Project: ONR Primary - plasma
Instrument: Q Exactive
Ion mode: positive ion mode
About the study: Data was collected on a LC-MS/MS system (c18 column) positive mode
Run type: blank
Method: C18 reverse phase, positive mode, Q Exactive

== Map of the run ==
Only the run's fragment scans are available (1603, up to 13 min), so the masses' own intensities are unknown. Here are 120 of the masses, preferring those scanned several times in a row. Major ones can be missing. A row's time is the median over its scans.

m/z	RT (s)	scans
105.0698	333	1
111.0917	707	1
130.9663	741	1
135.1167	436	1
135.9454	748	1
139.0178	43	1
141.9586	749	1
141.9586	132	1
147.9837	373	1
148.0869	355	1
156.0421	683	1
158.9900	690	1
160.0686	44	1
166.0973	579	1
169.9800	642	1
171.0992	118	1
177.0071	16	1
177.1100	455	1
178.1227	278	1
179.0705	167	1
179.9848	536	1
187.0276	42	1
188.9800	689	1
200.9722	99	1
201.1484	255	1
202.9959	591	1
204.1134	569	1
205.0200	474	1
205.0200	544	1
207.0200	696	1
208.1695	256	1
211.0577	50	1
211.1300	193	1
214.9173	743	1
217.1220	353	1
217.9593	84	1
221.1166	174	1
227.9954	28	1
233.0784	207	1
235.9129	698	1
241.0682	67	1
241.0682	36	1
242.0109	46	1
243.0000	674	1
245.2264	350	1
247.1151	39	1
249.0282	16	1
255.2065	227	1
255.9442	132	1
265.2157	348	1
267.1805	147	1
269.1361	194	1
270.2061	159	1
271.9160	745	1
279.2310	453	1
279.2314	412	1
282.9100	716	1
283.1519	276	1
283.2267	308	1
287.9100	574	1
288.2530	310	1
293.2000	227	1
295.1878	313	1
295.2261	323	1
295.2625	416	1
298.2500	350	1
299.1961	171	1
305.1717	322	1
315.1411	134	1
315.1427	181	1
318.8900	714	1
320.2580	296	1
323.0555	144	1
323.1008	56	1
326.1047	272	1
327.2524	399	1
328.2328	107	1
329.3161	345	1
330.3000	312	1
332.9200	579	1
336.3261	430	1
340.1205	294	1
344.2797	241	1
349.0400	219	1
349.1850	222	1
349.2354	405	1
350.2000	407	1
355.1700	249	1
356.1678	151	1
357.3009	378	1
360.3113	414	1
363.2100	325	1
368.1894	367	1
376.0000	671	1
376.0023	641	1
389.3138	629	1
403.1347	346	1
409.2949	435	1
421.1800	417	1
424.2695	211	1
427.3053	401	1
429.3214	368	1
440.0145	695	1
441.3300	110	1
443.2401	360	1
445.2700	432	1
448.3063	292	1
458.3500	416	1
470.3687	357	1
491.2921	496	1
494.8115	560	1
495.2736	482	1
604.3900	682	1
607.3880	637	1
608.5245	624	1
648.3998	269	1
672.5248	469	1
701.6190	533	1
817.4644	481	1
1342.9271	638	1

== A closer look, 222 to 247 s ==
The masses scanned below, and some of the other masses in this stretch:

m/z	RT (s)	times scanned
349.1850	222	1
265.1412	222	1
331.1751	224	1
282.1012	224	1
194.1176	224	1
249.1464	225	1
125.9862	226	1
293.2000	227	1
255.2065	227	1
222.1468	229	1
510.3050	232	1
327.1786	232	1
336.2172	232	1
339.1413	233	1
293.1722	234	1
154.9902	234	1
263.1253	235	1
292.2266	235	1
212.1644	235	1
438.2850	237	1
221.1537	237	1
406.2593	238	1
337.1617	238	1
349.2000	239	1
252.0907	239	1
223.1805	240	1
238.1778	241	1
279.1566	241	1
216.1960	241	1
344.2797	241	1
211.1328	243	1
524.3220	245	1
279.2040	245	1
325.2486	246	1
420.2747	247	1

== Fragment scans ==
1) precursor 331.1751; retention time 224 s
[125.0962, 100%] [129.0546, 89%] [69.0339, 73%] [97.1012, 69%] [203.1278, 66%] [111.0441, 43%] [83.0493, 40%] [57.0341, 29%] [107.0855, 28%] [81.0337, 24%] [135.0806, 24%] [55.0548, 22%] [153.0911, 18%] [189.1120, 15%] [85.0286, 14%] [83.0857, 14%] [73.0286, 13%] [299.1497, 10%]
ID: Likely formula C16H26O7 ([M+H]+, ion C16H27O7+). Confidence 0.88.
Fragment ions:
- 55.0548 C4H7+
- 57.0341 C3H5O+
- 69.0339 C4H5O+
- 73.0286 C3H5O2+
- 81.0337 C5H5O+
- 83.0493 C5H7O+
- 83.0857 C6H11+
- 85.0286 C4H5O2+
- 97.1012 C7H13+
- 107.0855 C8H11+
- 111.0441 C6H7O2+
- 125.0962 C8H13O+
- 129.0546 C6H9O3+
- 135.0806 C9H11O+
- 153.0911 C9H13O2+
- 189.1120 C9H17O4+
- 203.1278 C10H19O4+
- 299.1497 C15H23O6+
Candidates for C16H26O7 [M+H]+, with the chance of each:
- COC(=O)CCCCCCCC(=O)OC1COC2C(O)COC12 (in silico), p=19%
- something else, p=81%

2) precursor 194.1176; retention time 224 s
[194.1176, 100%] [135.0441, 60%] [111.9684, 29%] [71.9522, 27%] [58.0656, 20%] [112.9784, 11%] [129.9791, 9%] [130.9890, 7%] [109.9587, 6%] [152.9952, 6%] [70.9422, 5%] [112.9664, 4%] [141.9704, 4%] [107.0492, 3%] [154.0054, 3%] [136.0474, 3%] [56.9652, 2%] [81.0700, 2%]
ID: Likely formula C11H16NO2 ([M]+, ion C11H16NO2+).

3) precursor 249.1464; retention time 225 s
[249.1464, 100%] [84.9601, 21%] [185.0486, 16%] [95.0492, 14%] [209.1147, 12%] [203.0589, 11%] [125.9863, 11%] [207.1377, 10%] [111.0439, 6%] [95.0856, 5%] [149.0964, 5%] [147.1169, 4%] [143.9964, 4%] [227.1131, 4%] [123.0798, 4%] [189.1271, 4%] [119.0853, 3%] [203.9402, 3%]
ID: Tentative composition C13H22NaO3+.

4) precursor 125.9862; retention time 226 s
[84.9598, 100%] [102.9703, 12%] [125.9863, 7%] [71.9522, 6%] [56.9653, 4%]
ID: Reads as calcium adduct ion (CaC3H4NO2+). Confidence 0.65.

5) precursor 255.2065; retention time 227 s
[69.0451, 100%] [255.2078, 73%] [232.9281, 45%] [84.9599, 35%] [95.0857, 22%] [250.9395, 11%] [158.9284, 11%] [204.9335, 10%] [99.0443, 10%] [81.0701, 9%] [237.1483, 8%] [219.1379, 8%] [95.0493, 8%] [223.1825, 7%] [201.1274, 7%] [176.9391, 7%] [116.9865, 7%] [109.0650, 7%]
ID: Tentative composition C14H27N2O2+. Confidence 0.59.
Fragment ions:
- 69.0451 C3H5N2+
- 81.0701 C6H9+
- 95.0493 C6H7O+
- 95.0857 C7H11+
- 99.0443 C5H7O2+
- 109.0650 C7H9O+
- 255.2078 C14H27N2O2+ (precursor)

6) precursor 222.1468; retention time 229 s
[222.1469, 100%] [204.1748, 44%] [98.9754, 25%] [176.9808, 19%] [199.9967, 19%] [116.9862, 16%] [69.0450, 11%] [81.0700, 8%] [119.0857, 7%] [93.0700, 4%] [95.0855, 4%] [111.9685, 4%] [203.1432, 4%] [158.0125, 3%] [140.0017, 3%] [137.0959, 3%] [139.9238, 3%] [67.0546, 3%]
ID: Low-mass fragments fit 95.0855 C7H11+, 81.0700 C6H9+, 67.0546 C5H7+. No formula scored well. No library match.

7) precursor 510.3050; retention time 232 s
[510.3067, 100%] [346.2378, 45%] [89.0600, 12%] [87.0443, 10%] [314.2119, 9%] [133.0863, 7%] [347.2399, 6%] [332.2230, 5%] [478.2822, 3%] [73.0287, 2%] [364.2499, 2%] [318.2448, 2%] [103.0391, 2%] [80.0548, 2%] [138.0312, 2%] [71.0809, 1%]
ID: Formula candidates: C27H44NO8+, score 0.65. Under C27H44NO8+: assigned ions: 478.2822 C26H40NO7+, 364.2499 C21H34NO4+, 346.2378 C21H32NO3+, 332.2230 C20H30NO3+, 314.2119 C20H28NO2+, 87.0443 C4H7O2+, 73.0287 C3H5O2+. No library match.

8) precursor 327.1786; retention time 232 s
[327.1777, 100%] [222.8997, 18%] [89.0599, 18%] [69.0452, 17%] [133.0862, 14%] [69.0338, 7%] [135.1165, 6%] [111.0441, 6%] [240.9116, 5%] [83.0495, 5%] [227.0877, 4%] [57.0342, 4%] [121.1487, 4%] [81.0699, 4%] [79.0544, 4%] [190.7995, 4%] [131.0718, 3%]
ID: Low-mass fragments fit 135.1165 C10H15+, 133.0862 C6H13O3+, 111.0441 C6H7O2+, 89.0599 C4H9O2+, 83.0495 C5H7O+, 81.0699 C6H9+, 79.0544 C6H7+, 69.0452 C3H5N2+, 69.0338 C4H5O+, 57.0342 C3H5O+. No formula scored well. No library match.

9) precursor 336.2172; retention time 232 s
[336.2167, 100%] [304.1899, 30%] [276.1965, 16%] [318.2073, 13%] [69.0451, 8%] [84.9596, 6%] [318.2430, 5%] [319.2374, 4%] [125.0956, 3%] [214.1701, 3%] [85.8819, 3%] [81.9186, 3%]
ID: Ion formula C19H30NO4+; adduct and structure open. Confidence 0.99.
Fragment ions:
- 125.0956 C8H13O+
- 276.1965 C17H26NO2+
- 304.1899 C18H26NO3+
- 318.2073 C19H28NO3+
- 336.2167 C19H30NO4+ (precursor)

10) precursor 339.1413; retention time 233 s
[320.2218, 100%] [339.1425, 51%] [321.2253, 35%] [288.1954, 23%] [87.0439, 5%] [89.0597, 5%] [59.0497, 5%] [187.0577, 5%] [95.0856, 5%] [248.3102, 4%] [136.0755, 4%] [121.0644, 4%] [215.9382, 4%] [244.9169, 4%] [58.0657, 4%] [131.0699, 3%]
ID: Low-mass fragments fit 89.0597 C4H9O2+, 87.0439 C4H7O2+. No formula scored well. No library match.

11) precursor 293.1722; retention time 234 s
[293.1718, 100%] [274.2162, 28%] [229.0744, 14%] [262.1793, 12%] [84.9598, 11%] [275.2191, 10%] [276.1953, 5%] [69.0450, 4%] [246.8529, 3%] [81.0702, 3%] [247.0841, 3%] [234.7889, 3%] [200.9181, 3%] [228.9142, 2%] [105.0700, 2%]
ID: Tentative composition C15H26NaO4+. This scan alone may not settle the call.

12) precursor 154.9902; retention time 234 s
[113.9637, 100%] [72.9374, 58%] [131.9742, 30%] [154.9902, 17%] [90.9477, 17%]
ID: Reads as inorganic or metal-containing ion. Confidence 0.80.

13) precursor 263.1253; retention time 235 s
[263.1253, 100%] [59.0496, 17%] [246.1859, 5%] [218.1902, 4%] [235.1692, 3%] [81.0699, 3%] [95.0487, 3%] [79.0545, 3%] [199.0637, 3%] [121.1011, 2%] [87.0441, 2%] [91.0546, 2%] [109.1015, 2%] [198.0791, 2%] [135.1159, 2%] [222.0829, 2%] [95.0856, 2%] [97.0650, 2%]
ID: Tentative composition C13H20NaO4+. Another ion of the same compound would help confirm this. Confidence 0.56.
Fragment ions:
- 59.0496 C3H7O+
- 79.0545 C6H7+
- 81.0699 C6H9+
- 87.0441 C4H7O2+
- 91.0546 C7H7+
- 95.0487 C6H7O+
- 95.0856 C7H11+
- 97.0650 C6H9O+
- 109.1015 C8H13+
- 121.1011 C9H13+
- 135.1159 C10H15+
- 263.1253 C13H20NaO4+ (precursor)

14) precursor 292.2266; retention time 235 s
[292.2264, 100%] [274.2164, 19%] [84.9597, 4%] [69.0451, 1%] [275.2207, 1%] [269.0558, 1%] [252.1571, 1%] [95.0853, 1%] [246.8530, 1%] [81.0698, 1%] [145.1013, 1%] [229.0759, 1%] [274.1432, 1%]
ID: Likely formula C18H29NO2 ([M+H]+, ion C18H30NO2+). Confidence 0.74.
Fragment ions:
- 81.0698 C6H9+
- 95.0853 C7H11+
- 145.1013 C11H13+
- 274.2164 C18H28NO+
- 292.2264 C18H30NO2+ (precursor)

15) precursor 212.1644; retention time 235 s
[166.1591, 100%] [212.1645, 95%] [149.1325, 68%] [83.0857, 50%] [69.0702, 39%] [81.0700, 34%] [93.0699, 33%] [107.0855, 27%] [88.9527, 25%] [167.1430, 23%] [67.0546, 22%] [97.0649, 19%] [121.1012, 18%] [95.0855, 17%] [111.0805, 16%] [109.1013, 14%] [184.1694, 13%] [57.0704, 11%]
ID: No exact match. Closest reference: Dodecanedioic acid, O=C(O)CCCCCCCCCCC(=O)O ([M+H-H2O]+ 213.1485), shifted by -0.9840 (+HN -O). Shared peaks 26, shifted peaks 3. Ion formula C12H22NO2+. Treat the relationship as a lead only.
Fragment ions:
- 57.0704 C4H9+
- 67.0546 C5H7+
- 69.0702 C5H9+
- 81.0700 C6H9+
- 83.0857 C6H11+
- 93.0699 C7H9+
- 95.0855 C7H11+
- 97.0649 C6H9O+
- 107.0855 C8H11+
- 109.1013 C8H13+
- 111.0805 C7H11O+
- 121.1012 C9H13+
- 149.1325 C11H17+
- 166.1591 C11H20N+
- 167.1430 C11H19O+
- 212.1645 C12H22NO2+ (precursor)

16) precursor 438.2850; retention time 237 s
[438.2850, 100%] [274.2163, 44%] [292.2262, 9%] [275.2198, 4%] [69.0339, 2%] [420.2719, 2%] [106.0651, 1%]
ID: Tentative composition C24H40NO6+. Confidence 0.57.
Fragment ions:
- 69.0339 C4H5O+
- 274.2163 C18H28NO+
- 292.2262 C18H30NO2+
- 438.2850 C24H40NO6+ (precursor)

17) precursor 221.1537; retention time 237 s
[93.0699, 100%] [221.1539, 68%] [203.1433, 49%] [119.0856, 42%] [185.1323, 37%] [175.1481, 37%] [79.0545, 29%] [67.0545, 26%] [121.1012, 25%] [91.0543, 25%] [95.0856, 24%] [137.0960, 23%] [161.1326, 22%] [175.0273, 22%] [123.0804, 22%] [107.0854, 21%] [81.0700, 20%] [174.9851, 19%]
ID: Ion formula C14H21O2+; adduct and structure open. Confidence 1.00.
Fragment ions:
- 67.0545 C5H7+
- 79.0545 C6H7+
- 81.0700 C6H9+
- 91.0543 C7H7+
- 93.0699 C7H9+
- 95.0856 C7H11+
- 107.0854 C8H11+
- 119.0856 C9H11+
- 121.1012 C9H13+
- 123.0804 C8H11O+
- 137.0960 C9H13O+
- 161.1326 C12H17+
- 175.1481 C13H19+
- 185.1323 C14H17+
- 203.1433 C14H19O+
- 221.1539 C14H21O2+ (precursor)

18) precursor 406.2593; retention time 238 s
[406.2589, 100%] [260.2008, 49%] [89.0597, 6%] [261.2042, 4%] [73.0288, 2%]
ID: Tentative composition C23H36NO5+. This scan alone may not settle the call. Confidence 0.70.
Fragment ions:
- 260.2008 C17H26NO+
- 406.2589 C23H36NO5+ (precursor)

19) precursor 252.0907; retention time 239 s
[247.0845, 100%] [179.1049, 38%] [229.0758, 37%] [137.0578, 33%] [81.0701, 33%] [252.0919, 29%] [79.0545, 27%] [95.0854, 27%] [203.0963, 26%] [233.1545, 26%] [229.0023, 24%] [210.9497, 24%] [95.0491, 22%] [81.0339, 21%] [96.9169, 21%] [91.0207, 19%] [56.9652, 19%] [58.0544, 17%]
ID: Low-mass fragments fit 95.0854 C7H11+, 81.0701 C6H9+, 81.0339 C5H5O+, 79.0545 C6H7+. No formula scored well. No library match.

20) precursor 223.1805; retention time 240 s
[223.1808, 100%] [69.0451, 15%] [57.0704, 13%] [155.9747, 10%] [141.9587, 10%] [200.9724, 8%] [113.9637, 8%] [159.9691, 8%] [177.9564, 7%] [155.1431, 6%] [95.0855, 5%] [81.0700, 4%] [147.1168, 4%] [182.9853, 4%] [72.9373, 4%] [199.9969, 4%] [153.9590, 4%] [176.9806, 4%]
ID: Tentatively 1-imidazol-1-yldecan-3-one, CCCCCCCC(=O)CCn1ccnc1 (C13H22N2O, [M+H]+).

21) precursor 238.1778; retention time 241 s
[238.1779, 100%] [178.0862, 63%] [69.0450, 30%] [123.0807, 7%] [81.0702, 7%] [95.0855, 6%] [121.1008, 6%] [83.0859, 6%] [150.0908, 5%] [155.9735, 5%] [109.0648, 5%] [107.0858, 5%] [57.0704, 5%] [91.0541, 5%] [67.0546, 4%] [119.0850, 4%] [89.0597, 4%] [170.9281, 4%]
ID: Ion formula C12H25NNaO2+; adduct and structure open. Another ion of the same compound would help confirm this.

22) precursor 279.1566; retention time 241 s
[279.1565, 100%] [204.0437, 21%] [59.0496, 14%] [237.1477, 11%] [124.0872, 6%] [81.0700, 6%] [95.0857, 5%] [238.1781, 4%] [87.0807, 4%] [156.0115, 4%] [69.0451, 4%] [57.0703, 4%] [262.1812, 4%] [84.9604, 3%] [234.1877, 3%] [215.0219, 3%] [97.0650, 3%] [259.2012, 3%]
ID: Ion formula C14H24NaO4+; adduct and structure open. Another ion of the same compound would help confirm this.

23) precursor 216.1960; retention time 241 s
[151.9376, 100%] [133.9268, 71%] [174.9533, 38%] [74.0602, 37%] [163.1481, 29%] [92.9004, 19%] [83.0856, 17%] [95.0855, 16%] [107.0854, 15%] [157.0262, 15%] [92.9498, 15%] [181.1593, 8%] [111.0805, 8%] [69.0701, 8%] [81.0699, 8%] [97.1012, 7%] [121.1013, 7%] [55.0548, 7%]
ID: Ion formula C12H26NO2+; adduct and structure open. Much of the strong signal is not assigned to this ion.

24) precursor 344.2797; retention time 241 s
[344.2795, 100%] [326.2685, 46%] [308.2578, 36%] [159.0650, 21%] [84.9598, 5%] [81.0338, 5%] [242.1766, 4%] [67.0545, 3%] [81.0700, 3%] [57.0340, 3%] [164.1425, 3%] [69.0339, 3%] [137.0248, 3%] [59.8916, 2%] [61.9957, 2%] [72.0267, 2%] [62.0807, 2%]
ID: Ion formula C19H38NO4+; adduct and structure open. Confidence 1.00.
Fragment ions:
- 57.0340 C3H5O+
- 67.0545 C5H7+
- 69.0339 C4H5O+
- 81.0338 C5H5O+
- 81.0700 C6H9+
- 159.0650 C7H11O4+
- 164.1425 C11H18N+
- 308.2578 C19H34NO2+
- 326.2685 C19H36NO3+
- 344.2795 C19H38NO4+ (precursor)

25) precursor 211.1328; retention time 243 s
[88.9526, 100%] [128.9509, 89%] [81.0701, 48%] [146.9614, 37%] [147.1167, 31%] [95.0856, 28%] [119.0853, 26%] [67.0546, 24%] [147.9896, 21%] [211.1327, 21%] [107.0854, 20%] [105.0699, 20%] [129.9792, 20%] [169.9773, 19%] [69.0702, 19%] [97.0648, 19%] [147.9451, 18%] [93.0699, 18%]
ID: Tentative composition C12H19O3+. Confidence 0.82.
Fragment ions:
- 67.0546 C5H7+
- 69.0702 C5H9+
- 81.0701 C6H9+
- 93.0699 C7H9+
- 95.0856 C7H11+
- 97.0648 C6H9O+
- 105.0699 C8H9+
- 107.0854 C8H11+
- 119.0853 C9H11+
- 147.1167 C11H15+
- 211.1327 C12H19O3+ (precursor)

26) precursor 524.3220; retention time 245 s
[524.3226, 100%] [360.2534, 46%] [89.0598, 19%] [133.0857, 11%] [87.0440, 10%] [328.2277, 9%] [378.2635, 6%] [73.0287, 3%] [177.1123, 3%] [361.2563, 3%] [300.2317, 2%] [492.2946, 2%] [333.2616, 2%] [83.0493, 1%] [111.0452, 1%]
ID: Tentative composition C28H46NO8+. Confidence 0.64.
Fragment ions:
- 73.0287 C3H5O2+
- 87.0440 C4H7O2+
- 300.2317 C20H30NO+
- 328.2277 C21H30NO2+
- 360.2534 C22H34NO3+
- 378.2635 C22H36NO4+
- 492.2946 C27H42NO7+
- 524.3226 C28H46NO8+ (precursor)

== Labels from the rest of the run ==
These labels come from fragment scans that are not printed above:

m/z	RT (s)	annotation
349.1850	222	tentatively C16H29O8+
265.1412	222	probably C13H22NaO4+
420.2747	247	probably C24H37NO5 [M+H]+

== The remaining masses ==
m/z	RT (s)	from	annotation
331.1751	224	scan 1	probably C16H26O7 [M+H]+
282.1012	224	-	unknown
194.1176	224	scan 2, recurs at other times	probably C11H16NO2 [M]+ (perhaps background, or a peak's tail)
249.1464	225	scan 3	tentatively C13H22NaO3+
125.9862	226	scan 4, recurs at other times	probably a calcium adduct ion (perhaps background, or a peak's tail)
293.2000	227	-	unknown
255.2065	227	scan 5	tentatively C14H27N2O2+
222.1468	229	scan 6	unknown
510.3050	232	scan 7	unknown
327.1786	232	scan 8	unknown
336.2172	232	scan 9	C19H30NO4+
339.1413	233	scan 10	unknown
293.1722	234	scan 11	tentatively C15H26NaO4+
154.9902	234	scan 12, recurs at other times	probably an inorganic or metal-containing ion (perhaps background, or a peak's tail)
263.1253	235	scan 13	tentatively C13H20NaO4+
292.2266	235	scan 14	probably C18H29NO2 [M+H]+
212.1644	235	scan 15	C12H22NO2+
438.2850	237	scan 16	tentatively C24H40NO6+
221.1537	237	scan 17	C14H21O2+
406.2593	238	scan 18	tentatively C23H36NO5+
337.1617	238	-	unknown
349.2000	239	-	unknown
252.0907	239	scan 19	unknown
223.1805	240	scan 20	tentatively 1-imidazol-1-yldecan-3-one, C13H22N2O [M+H]+
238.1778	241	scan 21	probably C12H25NNaO2+
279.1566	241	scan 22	probably C14H24NaO4+
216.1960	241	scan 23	probably C12H26NO2+ (the spectrum may be mixed)
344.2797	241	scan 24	C19H38NO4+
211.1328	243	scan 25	tentatively C12H19O3+
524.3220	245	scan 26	tentatively C28H46NO8+
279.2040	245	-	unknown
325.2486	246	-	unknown